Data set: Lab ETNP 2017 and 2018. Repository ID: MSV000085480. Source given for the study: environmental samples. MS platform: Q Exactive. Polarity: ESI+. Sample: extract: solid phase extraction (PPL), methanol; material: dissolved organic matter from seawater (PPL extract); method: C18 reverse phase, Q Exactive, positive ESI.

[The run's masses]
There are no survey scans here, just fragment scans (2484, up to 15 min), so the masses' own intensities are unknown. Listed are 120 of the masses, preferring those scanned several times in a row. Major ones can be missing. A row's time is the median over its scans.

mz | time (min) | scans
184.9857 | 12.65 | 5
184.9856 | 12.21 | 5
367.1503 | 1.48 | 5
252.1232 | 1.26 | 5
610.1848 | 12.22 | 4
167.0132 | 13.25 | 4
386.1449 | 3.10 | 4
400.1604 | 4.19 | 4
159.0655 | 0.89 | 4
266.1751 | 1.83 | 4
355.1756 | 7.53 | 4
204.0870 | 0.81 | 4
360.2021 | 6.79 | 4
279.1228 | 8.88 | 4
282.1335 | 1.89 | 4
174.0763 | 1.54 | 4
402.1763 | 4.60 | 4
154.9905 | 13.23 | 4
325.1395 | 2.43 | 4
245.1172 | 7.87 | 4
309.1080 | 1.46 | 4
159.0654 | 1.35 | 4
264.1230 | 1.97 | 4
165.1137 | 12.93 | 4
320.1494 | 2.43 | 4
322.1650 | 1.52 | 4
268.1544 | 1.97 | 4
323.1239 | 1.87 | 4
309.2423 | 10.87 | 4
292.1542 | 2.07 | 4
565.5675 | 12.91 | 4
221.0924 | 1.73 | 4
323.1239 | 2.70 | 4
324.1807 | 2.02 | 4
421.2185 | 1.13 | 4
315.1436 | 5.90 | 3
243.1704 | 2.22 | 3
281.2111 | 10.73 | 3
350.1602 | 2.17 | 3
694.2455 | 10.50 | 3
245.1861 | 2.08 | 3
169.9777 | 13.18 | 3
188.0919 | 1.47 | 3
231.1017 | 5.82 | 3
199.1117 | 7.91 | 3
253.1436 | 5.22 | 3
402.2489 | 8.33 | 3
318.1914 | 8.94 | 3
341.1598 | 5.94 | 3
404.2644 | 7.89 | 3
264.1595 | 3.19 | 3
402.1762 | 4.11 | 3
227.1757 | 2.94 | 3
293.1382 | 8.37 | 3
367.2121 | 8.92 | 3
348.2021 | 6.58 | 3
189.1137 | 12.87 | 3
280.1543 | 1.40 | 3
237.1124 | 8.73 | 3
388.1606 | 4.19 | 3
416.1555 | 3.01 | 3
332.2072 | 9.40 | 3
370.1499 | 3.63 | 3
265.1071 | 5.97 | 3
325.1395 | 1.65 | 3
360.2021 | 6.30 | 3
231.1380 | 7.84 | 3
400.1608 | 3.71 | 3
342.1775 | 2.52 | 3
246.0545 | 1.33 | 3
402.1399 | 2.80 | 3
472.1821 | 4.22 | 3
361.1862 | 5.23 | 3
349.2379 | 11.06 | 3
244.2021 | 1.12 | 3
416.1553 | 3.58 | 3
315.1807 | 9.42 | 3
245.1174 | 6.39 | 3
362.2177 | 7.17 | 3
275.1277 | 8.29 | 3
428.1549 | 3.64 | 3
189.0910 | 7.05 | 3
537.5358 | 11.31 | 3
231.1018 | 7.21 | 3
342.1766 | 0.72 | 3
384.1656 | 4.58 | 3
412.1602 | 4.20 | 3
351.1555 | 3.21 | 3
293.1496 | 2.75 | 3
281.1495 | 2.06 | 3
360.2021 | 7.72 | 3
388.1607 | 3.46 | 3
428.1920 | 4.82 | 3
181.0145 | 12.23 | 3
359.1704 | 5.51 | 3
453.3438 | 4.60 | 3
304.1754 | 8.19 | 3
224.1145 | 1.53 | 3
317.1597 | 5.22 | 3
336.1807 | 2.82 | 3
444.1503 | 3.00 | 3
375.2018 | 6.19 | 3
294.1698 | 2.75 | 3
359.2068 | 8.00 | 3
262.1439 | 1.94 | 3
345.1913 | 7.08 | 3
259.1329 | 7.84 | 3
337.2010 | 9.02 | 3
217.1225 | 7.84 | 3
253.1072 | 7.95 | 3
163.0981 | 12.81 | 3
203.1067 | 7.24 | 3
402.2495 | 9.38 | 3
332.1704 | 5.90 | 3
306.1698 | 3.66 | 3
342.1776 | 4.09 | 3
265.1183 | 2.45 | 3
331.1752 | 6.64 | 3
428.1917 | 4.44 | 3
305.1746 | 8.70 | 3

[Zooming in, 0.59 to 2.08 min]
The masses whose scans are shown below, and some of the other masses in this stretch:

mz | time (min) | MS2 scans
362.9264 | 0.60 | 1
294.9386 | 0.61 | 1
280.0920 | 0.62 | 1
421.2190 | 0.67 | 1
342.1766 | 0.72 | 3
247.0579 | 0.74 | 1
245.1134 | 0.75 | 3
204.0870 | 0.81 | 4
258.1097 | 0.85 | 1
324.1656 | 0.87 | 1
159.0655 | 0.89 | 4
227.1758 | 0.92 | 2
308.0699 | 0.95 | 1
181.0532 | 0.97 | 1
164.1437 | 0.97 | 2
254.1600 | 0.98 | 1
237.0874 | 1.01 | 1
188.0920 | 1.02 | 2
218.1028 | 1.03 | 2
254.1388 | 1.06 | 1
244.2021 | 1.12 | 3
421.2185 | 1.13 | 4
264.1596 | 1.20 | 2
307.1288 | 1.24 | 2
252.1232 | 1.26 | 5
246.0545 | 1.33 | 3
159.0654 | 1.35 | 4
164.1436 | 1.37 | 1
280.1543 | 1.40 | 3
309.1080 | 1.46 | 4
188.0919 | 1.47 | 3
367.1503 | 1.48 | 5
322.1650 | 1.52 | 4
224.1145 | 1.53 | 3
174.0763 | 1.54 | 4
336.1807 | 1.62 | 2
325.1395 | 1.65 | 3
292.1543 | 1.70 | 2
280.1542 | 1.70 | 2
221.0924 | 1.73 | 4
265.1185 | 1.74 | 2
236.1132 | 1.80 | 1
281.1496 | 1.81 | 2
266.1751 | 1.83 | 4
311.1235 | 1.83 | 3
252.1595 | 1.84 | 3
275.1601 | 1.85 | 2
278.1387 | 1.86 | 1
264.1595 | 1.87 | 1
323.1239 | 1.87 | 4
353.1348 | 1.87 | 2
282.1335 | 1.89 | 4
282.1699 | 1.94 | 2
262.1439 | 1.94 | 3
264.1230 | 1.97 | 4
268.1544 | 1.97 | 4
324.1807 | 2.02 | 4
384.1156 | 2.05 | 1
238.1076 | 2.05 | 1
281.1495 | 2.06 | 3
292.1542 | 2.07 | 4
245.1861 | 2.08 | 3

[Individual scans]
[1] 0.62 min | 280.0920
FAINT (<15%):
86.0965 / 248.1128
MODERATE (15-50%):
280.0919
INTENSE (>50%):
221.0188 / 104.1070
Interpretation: Best structure, with high confidence: Glycero-3-phosphocholine, C[N+](C)(C)CCOP(=O)([O-])OCC(O)CO (C8H20NO6P, [M+Na]+). Confidence 0.98. Likely class: Glycerophospholipids.
Structure candidates for C8H20NO6P [M+Na]+, most likely first:
  Glycero-3-phosphocholine, C[N+](C)(C)CCOP(=O)([O-])OCC(O)CO, p=0.98
  other, p=0.02
Annotated peaks:
  86.0965 C5H12N+ loss of C3H8NaO6P
  104.1070 C5H14NO+ choline
  221.0188 C5H11NaO6P+ loss of C3H9N
  280.0919 C8H20NNaO6P+ (precursor)

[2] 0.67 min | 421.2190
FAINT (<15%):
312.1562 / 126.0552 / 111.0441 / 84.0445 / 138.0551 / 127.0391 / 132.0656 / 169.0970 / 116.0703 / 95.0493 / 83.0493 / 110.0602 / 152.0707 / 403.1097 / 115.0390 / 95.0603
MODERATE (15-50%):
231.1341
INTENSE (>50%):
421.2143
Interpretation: By mass alone: 169.0970 C8H13N2O2+, 152.0707 C8H10NO2+, 138.0551 C7H8NO2+, 132.0656 C5H10NO3+, 127.0391 C6H7O3+, 126.0552 C6H8NO2+, 116.0703 C5H10NO2+, 111.0441 C6H7O2+, 110.0602 C6H8NO+, 95.0493 C6H7O+, 84.0445 C4H6NO+, 83.0493 C5H7O+. Candidate ion formulas, none certain: C18H33N2O9+, score 0.48. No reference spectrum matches.

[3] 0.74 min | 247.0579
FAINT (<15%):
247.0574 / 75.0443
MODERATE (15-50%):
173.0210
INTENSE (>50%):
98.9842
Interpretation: [M+H]+ of C6H15O8P, probably glycero-3-phospho-(1'-glycerol), O=P(O)(OCC(O)CO)OCC(O)CO. Confidence 0.72.
Structure candidates for C6H15O8P [M+H]+, most likely first:
  glycero-3-phospho-(1'-glycerol), O=P(O)(OCC(O)CO)OCC(O)CO, p=0.72
  O=P(O)(OCC(O)CO)OC(CO)CO, p=0.04
  other, p=0.24
Annotated peaks:
  98.9842 H4O4P+ loss of C6H12O4
  173.0210 C3H10O6P+ loss of C3H6O2
  247.0574 C6H16O8P+ (precursor)

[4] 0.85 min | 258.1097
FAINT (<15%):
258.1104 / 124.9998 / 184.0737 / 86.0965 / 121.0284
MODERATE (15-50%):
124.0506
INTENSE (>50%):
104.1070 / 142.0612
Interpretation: By mass alone: 142.0612 C5H8N3O2+, 124.0506 C5H6N3O+, 104.1070 C5H14NO+, 86.0965 C5H12N+. Candidate ion formulas, none certain: C10H16N3O5+, score 0.16. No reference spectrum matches.

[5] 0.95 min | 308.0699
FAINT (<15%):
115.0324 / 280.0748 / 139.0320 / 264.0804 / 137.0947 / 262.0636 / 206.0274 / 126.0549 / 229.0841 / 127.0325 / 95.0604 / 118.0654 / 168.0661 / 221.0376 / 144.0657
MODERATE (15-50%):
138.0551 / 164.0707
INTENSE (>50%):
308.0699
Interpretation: Likely formula C13H13N3O4S ([M+H]+, ion C13H14N3O4S+). Confidence 0.78.
Annotated peaks:
  95.0604 C5H7N2+
  115.0324 C4H7N2S+ loss of C9H7NO4
  118.0654 C8H8N+ loss of C5H6N2O4S
  126.0549 C6H8NO2+ loss of C7H6N2O2S
  127.0325 C5H7N2S+ loss of C8H7NO4
  137.0947 C7H11N3+•
  138.0551 C7H8NO2+ loss of C6H6N2O2S
  139.0320 C6H7N2S+ loss of C7H7NO4
  144.0657 C6H10NO3+ loss of C7H4N2OS
  164.0707 C9H10NO2+ loss of C4H4N2O2S
  168.0661 C8H10NO3+ loss of C5H4N2OS
  206.0274 C10H8NO2S+ loss of C3H6N2O2
  221.0376 C10H9N2O2S+ loss of C3H5NO2
  229.0841 C12H11N3O2+•
  262.0636 C12H12N3O2S+ loss of CH2O2
  264.0804 C12H14N3O2S+ loss of CO2
  280.0748 C12H14N3O3S+ loss of CO
  308.0699 C13H14N3O4S+ (precursor)

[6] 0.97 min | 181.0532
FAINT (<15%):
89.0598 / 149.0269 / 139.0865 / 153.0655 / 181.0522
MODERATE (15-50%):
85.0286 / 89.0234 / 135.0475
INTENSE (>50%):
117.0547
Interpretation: Likely formula C6H12O4S ([M+H]+, ion C6H13O4S+). Confidence 0.90.
Annotated peaks:
  85.0286 C4H5O2+
  89.0234 C3H5O3+ loss of C3H8OS
  89.0598 C4H9O2+ loss of C2H4O2S
  117.0547 C5H9O3+ loss of CH4OS
  135.0475 C5H11O2S+ loss of CH2O2
  149.0269 C5H9O3S+ loss of CH4O
  181.0522 C6H13O4S+ (precursor)

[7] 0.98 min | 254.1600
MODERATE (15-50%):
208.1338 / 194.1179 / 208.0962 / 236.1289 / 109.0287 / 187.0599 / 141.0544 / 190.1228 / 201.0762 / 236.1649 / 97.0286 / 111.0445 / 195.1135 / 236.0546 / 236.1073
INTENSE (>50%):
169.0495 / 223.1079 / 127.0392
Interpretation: Best ion formula, uncertain: C10H24NO6+. The call may need more than this one scan.

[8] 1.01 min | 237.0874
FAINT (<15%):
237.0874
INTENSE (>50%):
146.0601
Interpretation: Ion formula C11H13N2O4+; adduct and structure open. Confidence 0.99.
Structure candidates for C11H12N2O4 [M+H]+, most likely first:
  3-(3-hydroxy-2-oxo-2,3-dihydro-1H-indol-3-yl)-alanine, NC(CC1(O)C(=O)Nc2ccccc21)C(=O)O, p=0.34
  O=C(O)C(Cc1c[nH]c2ccc(O)cc12)NO, p=0.06
  Formylkynurenine, NC(CC(=O)c1ccccc1NC=O)C(=O)O, p=0.04
  other, p=0.56
Annotated peaks:
  146.0601 C9H8NO+ loss of C2H5NO3
  237.0874 C11H13N2O4+ (precursor)

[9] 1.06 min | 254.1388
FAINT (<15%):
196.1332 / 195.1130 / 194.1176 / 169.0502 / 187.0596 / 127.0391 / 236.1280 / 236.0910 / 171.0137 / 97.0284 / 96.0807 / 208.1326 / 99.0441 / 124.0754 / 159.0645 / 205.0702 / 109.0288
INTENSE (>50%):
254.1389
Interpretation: Likely formula C13H19NO4 ([M+H]+, ion C13H20NO4+). Confidence 0.74.
Annotated peaks:
  96.0807 C6H10N+ loss of C7H10O4
  97.0284 C5H5O2+ loss of C8H15NO2
  99.0441 C5H7O2+ loss of C8H13NO2
  109.0288 C6H5O2+ loss of C7H15NO2
  124.0754 C7H10NO+ loss of C6H10O3
  127.0391 C6H7O3+ loss of C7H13NO
  159.0645 C7H11O4+ loss of C6H9N
  169.0502 C8H9O4+ loss of C5H11N
  194.1176 C11H16NO2+ loss of C2H4O2
  196.1332 C11H18NO2+ loss of C2H2O2
  208.1326 C12H18NO2+ loss of CH2O2
  236.1280 C13H18NO3+ loss of H2O
  254.1389 C13H20NO4+ (precursor)

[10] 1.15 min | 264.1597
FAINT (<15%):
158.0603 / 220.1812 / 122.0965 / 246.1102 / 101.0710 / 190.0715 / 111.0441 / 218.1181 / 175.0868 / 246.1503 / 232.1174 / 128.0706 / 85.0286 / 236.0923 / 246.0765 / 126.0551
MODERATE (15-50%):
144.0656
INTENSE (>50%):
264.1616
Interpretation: Losses from the precursor: C2H6O to 218.1181. By mass alone: 144.0656 C6H10NO3+, 122.0965 C8H12N+, 111.0441 C6H7O2+, 101.0710 C4H9N2O+. No formula scored well. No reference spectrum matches.

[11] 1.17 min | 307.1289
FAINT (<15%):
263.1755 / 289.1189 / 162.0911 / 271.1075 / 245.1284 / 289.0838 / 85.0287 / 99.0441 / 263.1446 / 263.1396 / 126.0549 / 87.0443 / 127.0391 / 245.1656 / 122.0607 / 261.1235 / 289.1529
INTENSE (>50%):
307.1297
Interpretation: Best ion formula, uncertain: C15H19N2O5+. A better scan would help confirm this. Confidence 0.80.
Annotated peaks:
  85.0287 C4H5O2+
  87.0443 C4H7O2+
  99.0441 C5H7O2+
  122.0607 C7H8NO+ loss of C8H11NO4
  126.0549 C6H8NO2+ loss of C9H11NO3
  127.0391 C6H7O3+ loss of C9H12N2O2
  162.0911 C10H12NO+ loss of C5H7NO4
  245.1284 C14H17N2O2+ loss of CH2O3
  261.1235 C14H17N2O3+ loss of CH2O2
  263.1396 C14H19N2O3+ loss of CO2
  271.1075 C15H15N2O3+ loss of 2 H2O
  289.1189 C15H17N2O4+ loss of H2O
  307.1297 C15H19N2O5+ (precursor)

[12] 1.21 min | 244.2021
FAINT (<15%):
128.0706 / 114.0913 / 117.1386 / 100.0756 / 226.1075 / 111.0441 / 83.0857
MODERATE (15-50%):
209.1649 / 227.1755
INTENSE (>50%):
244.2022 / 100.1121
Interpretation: [M+H]+ of C12H25N3O2; best candidate, uncertain: N'-(6-aminohexyl)hexanediamide, NCCCCCCNC(=O)CCCCC(N)=O. Confidence 0.52.
Structure candidates for C12H25N3O2 [M+H]+, most likely first:
  N'-(6-aminohexyl)hexanediamide, NCCCCCCNC(=O)CCCCC(N)=O, p=0.52
  other, p=0.48
Annotated peaks:
  100.0756 C5H10NO+ loss of C7H16N2O
  100.1121 C6H14N+ loss of C6H12N2O2
  114.0913 C6H12NO+ loss of C6H14N2O
  117.1386 C6H17N2+ loss of C6H9NO2
  128.0706 C6H10NO2+ loss of C6H16N2
  209.1649 C12H21N2O+ loss of H2O + NH3
  227.1755 C12H23N2O2+ loss of NH3
  244.2022 C12H26N3O2+ (precursor)

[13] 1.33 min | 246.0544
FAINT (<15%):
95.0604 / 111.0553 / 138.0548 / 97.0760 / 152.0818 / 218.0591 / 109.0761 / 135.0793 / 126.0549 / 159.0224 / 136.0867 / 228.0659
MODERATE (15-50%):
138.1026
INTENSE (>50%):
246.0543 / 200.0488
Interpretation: Formula C8H11N3O4S ([M+H]+), rings plus double bonds: 5. No structure assigned.
Annotated peaks:
  95.0604 C5H7N2+ loss of C3H5NO4S
  97.0760 C5H9N2+ loss of C3H3NO4S
  109.0761 C6H9N2+ loss of C2H3NO4S
  111.0553 C5H7N2O+ loss of C3H5NO3S
  126.0549 C6H8NO2+ loss of C2H4N2O2S
  138.0548 C7H8NO2+ loss of CH4N2O2S
  138.1026 C7H12N3+ loss of CO4S
  152.0818 C7H10N3O+ loss of CH2O3S
  200.0488 C7H10N3O2S+ loss of CH2O2
  218.0591 C7H12N3O3S+ loss of CO
  246.0543 C8H12N3O4S+ (precursor)

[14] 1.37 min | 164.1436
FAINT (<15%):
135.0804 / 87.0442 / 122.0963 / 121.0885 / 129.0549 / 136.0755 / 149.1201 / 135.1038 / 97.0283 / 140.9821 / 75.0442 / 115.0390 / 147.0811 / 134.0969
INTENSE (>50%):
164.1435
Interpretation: Best ion formula, uncertain: C11H18N+.

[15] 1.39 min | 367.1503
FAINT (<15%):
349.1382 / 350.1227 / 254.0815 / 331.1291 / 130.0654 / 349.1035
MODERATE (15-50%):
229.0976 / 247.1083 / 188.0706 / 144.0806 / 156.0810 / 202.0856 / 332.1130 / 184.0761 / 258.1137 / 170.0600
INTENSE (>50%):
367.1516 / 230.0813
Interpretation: Likely 1-beta-D-Glucopyranosyl-L-tryptophan, NC(Cc1cn(C2OC(CO)C(O)C(O)C2O)c2ccccc12)C(=O)O or a close isomer (C17H22N2O7, [M+H]+). Confidence 0.75.
Annotated peaks:
  130.0654 C9H8N+
  144.0806 C10H10N+
  156.0810 C11H10N+
  170.0600 C11H8NO+ loss of C6H15NO6
  184.0761 C12H10NO+ loss of C5H13NO6
  188.0706 C11H10NO2+ loss of C6H13NO5
  202.0856 C12H12NO2+ loss of C5H11NO5
  229.0976 C13H13N2O2+ loss of C4H10O5
  230.0813 C13H12NO3+ loss of C4H11NO4
  247.1083 C13H15N2O3+ loss of C4H8O4
  254.0815 C15H12NO3+
  331.1291 C17H19N2O5+ loss of 2 H2O
  332.1130 C17H18NO6+ loss of H2O + NH3
  350.1227 C17H20NO7+ loss of NH3
  367.1516 C17H23N2O7+ (precursor)

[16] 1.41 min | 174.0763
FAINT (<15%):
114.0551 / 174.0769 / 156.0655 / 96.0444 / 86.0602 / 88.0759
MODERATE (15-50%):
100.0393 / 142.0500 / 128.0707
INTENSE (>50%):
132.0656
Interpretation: Likely formula C7H11NO4 ([M+H]+, ion C7H12NO4+). Confidence 0.90.
Annotated peaks:
  86.0602 C4H8NO+ loss of C3H4O3
  88.0759 C4H10NO+ loss of C3H2O3
  96.0444 C5H6NO+ loss of C2H6O3
  100.0393 C4H6NO2+ loss of C3H6O2
  114.0551 C5H8NO2+ loss of C2H4O2
  128.0707 C6H10NO2+ loss of CH2O2
  132.0656 C5H10NO3+ loss of C2H2O
  142.0500 C6H8NO3+ loss of CH4O
  156.0655 C7H10NO3+ loss of H2O
  174.0769 C7H12NO4+ (precursor)

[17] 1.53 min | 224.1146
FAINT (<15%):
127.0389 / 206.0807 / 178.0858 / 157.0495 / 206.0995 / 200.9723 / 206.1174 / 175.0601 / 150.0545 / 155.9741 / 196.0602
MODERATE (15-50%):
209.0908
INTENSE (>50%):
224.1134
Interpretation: Likely formula C9H13N5O2 ([M+H]+, ion C9H14N5O2+). Confidence 0.74.
Annotated peaks:
  206.0807 C9H10N4O2+•
  209.0908 C8H11N5O2+•
  224.1134 C9H14N5O2+ (precursor)

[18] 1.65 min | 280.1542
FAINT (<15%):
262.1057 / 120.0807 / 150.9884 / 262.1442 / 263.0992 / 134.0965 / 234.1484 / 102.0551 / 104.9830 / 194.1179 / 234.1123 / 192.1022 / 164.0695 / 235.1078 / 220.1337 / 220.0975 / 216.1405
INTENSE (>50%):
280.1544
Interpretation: Ion formula C15H22NO4+; adduct and structure open. Confidence 1.00.
Annotated peaks:
  102.0551 C4H8NO2+ loss of C11H14O2
  120.0807 C8H10N+ loss of C7H12O4
  134.0965 C9H12N+ loss of C6H10O4
  192.1022 C11H14NO2+ loss of C4H8O2
  194.1179 C11H16NO2+ loss of C4H6O2
  220.0975 C12H14NO3+ loss of C3H8O
  220.1337 C13H18NO2+ loss of C2H4O2
  234.1123 C13H16NO3+ loss of C2H6O
  234.1484 C14H20NO2+ loss of CH2O2
  262.1442 C15H20NO3+ loss of H2O
  280.1544 C15H22NO4+ (precursor)

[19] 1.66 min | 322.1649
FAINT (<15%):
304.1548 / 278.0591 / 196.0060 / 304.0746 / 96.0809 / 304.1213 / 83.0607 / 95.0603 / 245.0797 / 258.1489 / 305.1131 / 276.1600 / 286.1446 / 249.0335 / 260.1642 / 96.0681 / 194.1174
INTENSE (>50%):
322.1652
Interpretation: Best ion formula, uncertain: C17H24NO5+. A better scan would help confirm this.

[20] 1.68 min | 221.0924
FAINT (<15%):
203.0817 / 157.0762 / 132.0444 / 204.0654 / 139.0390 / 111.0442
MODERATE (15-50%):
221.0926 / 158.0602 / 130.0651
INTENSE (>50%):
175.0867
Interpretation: [M+H]+ of C11H12N2O3; best candidate, uncertain: Oxindolylalanine, NC(CC1C(=O)Nc2ccccc21)C(=O)O. Confidence 0.64. Likely class: Indoles and derivatives.
Structure candidates for C11H12N2O3 [M+H]+, most likely first:
  Oxindolylalanine, NC(CC1C(=O)Nc2ccccc21)C(=O)O, p=0.64
  O=C(O)C1CC2c3ccccc3NOC2N1, p=0.04
  2-(3-amino-2-oxo-3,4-dihydro-1H-quinolin-4-yl)acetic acid, NC1C(=O)Nc2ccccc2C1CC(=O)O, p=0.04
  O=C(O)C1CC2(O)c3ccccc3NC2N1, p=0.03
  other, p=0.25
Annotated peaks:
  130.0651 C9H8N+ loss of C2H5NO3
  132.0444 C8H6NO+ loss of C3H7NO2
  157.0762 C10H9N2+ loss of CH2O2 + H2O
  158.0602 C10H8NO+ loss of CH5NO2
  175.0867 C10H11N2O+ loss of CH2O2
  203.0817 C11H11N2O2+ loss of H2O
  204.0654 C11H10NO3+ loss of NH3
  221.0926 C11H13N2O3+ (precursor)

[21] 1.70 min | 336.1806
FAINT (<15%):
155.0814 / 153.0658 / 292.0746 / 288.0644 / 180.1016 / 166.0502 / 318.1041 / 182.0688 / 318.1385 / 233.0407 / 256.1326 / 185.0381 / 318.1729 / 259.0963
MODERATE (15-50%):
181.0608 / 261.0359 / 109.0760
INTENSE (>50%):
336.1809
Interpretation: Best ion formula, uncertain: C18H26NO5+. A better scan would help confirm this.

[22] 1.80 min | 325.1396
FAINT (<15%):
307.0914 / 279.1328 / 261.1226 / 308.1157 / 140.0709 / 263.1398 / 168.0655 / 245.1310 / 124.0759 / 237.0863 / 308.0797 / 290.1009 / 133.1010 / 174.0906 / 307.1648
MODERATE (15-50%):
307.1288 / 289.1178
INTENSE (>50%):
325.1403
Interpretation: Likely formula C15H20N2O6 ([M+H]+, ion C15H21N2O6+). Confidence 0.84.
Annotated peaks:
  124.0759 C7H10NO+
  133.1010 C10H13+ loss of C5H8N2O6
  140.0709 C7H10NO2+ loss of C8H11NO4
  168.0655 C8H10NO3+ loss of C7H11NO3
  174.0906 C11H12NO+ loss of C4H9NO5
  237.0863 C11H13N2O4+ loss of C4H8O2
  261.1226 C14H17N2O3+ loss of CH2O2 + H2O
  263.1398 C14H19N2O3+ loss of CH2O3
  289.1178 C15H17N2O4+ loss of 2 H2O
  307.1288 C15H19N2O5+ loss of H2O
  325.1403 C15H21N2O6+ (precursor)

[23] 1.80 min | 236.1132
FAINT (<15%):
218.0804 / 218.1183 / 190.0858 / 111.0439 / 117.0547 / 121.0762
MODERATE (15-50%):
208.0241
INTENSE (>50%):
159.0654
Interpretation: [M+NH4]+ of C9H14O6, probably triacetin, CC(=O)OCC(COC(C)=O)OC(C)=O. Confidence 0.79.
Structure candidates for C9H14O6 [M+NH4]+, most likely first:
  triacetin, CC(=O)OCC(COC(C)=O)OC(C)=O, p=0.79
  1,1-diacetyloxypropan-2-yl acetate, CC(=O)OC(C)C(OC(C)=O)OC(C)=O, p=0.04
  other, p=0.17
Annotated peaks:
  111.0439 C6H7O2+
  159.0654 C7H11O4+ loss of C2H7NO2

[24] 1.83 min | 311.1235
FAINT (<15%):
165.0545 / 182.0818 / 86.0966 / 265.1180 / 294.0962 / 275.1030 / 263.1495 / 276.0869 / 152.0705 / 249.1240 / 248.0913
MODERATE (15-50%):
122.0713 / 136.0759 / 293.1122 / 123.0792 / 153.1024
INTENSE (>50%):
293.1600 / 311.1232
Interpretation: Best ion formula, uncertain: C14H19N2O6+.

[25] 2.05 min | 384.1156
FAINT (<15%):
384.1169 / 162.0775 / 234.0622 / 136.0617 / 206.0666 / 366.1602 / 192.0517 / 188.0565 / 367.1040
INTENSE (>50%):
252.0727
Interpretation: Putatively S-N6-succinyladenosine (C14H17N5O8, [M+H]+): O=C(O)CC(Nc1ncnc2c1ncn2C1OC(CO)C(O)C1O)C(=O)O. (Nucleosides, nucleotides, and analogues > Purine nucleosides).
Annotated peaks:
  136.0617 C5H6N5+ protonated adenine
  162.0775 C7H8N5+
  188.0565 C8H6N5O+ loss of C6H12O7
  192.0517 C7H6N5O2+ loss of C7H12O6
  234.0622 C9H8N5O3+ loss of C5H10O5
  252.0727 C9H10N5O4+ loss of C5H8O4
  384.1169 C14H18N5O8+ (precursor)

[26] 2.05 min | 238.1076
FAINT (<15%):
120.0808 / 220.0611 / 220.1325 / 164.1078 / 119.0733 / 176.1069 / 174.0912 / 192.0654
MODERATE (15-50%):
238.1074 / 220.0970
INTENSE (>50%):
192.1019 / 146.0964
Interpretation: Likely formula C12H15NO4 ([M+H]+, ion C12H16NO4+). Confidence 0.98. Likely class: Carboxylic acids and derivatives.
Annotated peaks:
  120.0808 C8H10N+ loss of C4H6O4
  146.0964 C10H12N+ loss of C2H4O4
  164.1078 C10H14NO+ loss of C2H2O3
  192.1019 C11H14NO2+ loss of CH2O2
  220.0970 C12H14NO3+ loss of H2O
  238.1074 C12H16NO4+ (precursor)

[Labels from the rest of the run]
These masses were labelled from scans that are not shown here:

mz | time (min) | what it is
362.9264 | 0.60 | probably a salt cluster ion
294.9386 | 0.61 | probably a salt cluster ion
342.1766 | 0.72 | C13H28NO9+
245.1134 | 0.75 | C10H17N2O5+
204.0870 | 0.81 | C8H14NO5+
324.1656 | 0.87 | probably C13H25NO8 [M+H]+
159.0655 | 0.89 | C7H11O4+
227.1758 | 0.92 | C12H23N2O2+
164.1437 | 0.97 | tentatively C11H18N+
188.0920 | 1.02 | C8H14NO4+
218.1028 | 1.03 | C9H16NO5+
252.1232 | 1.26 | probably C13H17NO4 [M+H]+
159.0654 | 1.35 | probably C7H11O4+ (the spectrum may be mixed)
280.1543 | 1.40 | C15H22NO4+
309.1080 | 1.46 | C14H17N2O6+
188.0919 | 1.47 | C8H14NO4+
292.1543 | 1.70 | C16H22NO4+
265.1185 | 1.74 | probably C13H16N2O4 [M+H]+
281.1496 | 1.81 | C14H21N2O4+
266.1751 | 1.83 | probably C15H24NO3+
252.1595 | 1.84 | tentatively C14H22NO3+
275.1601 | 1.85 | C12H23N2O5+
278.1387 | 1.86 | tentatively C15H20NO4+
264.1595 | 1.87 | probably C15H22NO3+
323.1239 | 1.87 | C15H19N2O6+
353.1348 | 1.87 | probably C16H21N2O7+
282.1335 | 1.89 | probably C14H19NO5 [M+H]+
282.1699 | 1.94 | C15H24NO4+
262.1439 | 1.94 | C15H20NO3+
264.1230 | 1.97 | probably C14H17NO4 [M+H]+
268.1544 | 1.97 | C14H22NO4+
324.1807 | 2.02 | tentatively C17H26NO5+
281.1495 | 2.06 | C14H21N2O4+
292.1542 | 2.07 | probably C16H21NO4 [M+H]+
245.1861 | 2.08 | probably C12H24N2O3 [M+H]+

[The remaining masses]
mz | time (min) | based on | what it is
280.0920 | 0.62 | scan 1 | Glycero-3-phosphocholine, C8H20NO6P [M+Na]+
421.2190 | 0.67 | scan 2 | unknown
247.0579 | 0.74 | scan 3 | likely glycero-3-phospho-(1'-glycerol), C6H15O8P [M+H]+
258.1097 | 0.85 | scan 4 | unknown
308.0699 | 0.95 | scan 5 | probably C13H13N3O4S [M+H]+
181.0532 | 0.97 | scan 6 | probably C6H12O4S [M+H]+
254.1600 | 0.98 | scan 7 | tentatively C10H24NO6+
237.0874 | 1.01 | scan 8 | C11H13N2O4+
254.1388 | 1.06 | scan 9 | probably C13H19NO4 [M+H]+
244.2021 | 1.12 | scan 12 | tentatively N'-(6-aminohexyl)hexanediamide, C12H25N3O2 [M+H]+, usually a lab contaminant
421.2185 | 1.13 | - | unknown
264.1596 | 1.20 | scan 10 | unknown
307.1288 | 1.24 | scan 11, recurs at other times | tentatively C15H19N2O5+ (perhaps background, or a peak's tail)
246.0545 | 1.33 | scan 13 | probably C8H11N3O4S [M+H]+
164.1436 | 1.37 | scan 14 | tentatively C11H18N+
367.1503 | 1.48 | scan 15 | likely 1-beta-D-Glucopyranosyl-L-tryptophan or an isomer, C17H22N2O7 [M+H]+
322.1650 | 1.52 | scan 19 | tentatively C17H24NO5+
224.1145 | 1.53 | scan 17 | probably C9H13N5O2 [M+H]+
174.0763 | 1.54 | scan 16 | probably C7H11NO4 [M+H]+
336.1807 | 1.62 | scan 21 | tentatively C18H26NO5+
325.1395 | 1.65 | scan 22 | probably C15H20N2O6 [M+H]+
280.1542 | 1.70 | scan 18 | C15H22NO4+
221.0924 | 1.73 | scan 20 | tentatively Oxindolylalanine, C11H12N2O3 [M+H]+
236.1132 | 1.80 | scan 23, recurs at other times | likely triacetin, C9H14O6 [M+NH4]+ (perhaps background, or a peak's tail)
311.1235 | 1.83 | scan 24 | tentatively C14H19N2O6+
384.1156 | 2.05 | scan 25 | putatively S-N6-succinyladenosine, C14H17N5O8 [M+H]+
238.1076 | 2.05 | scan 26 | probably C12H15NO4 [M+H]+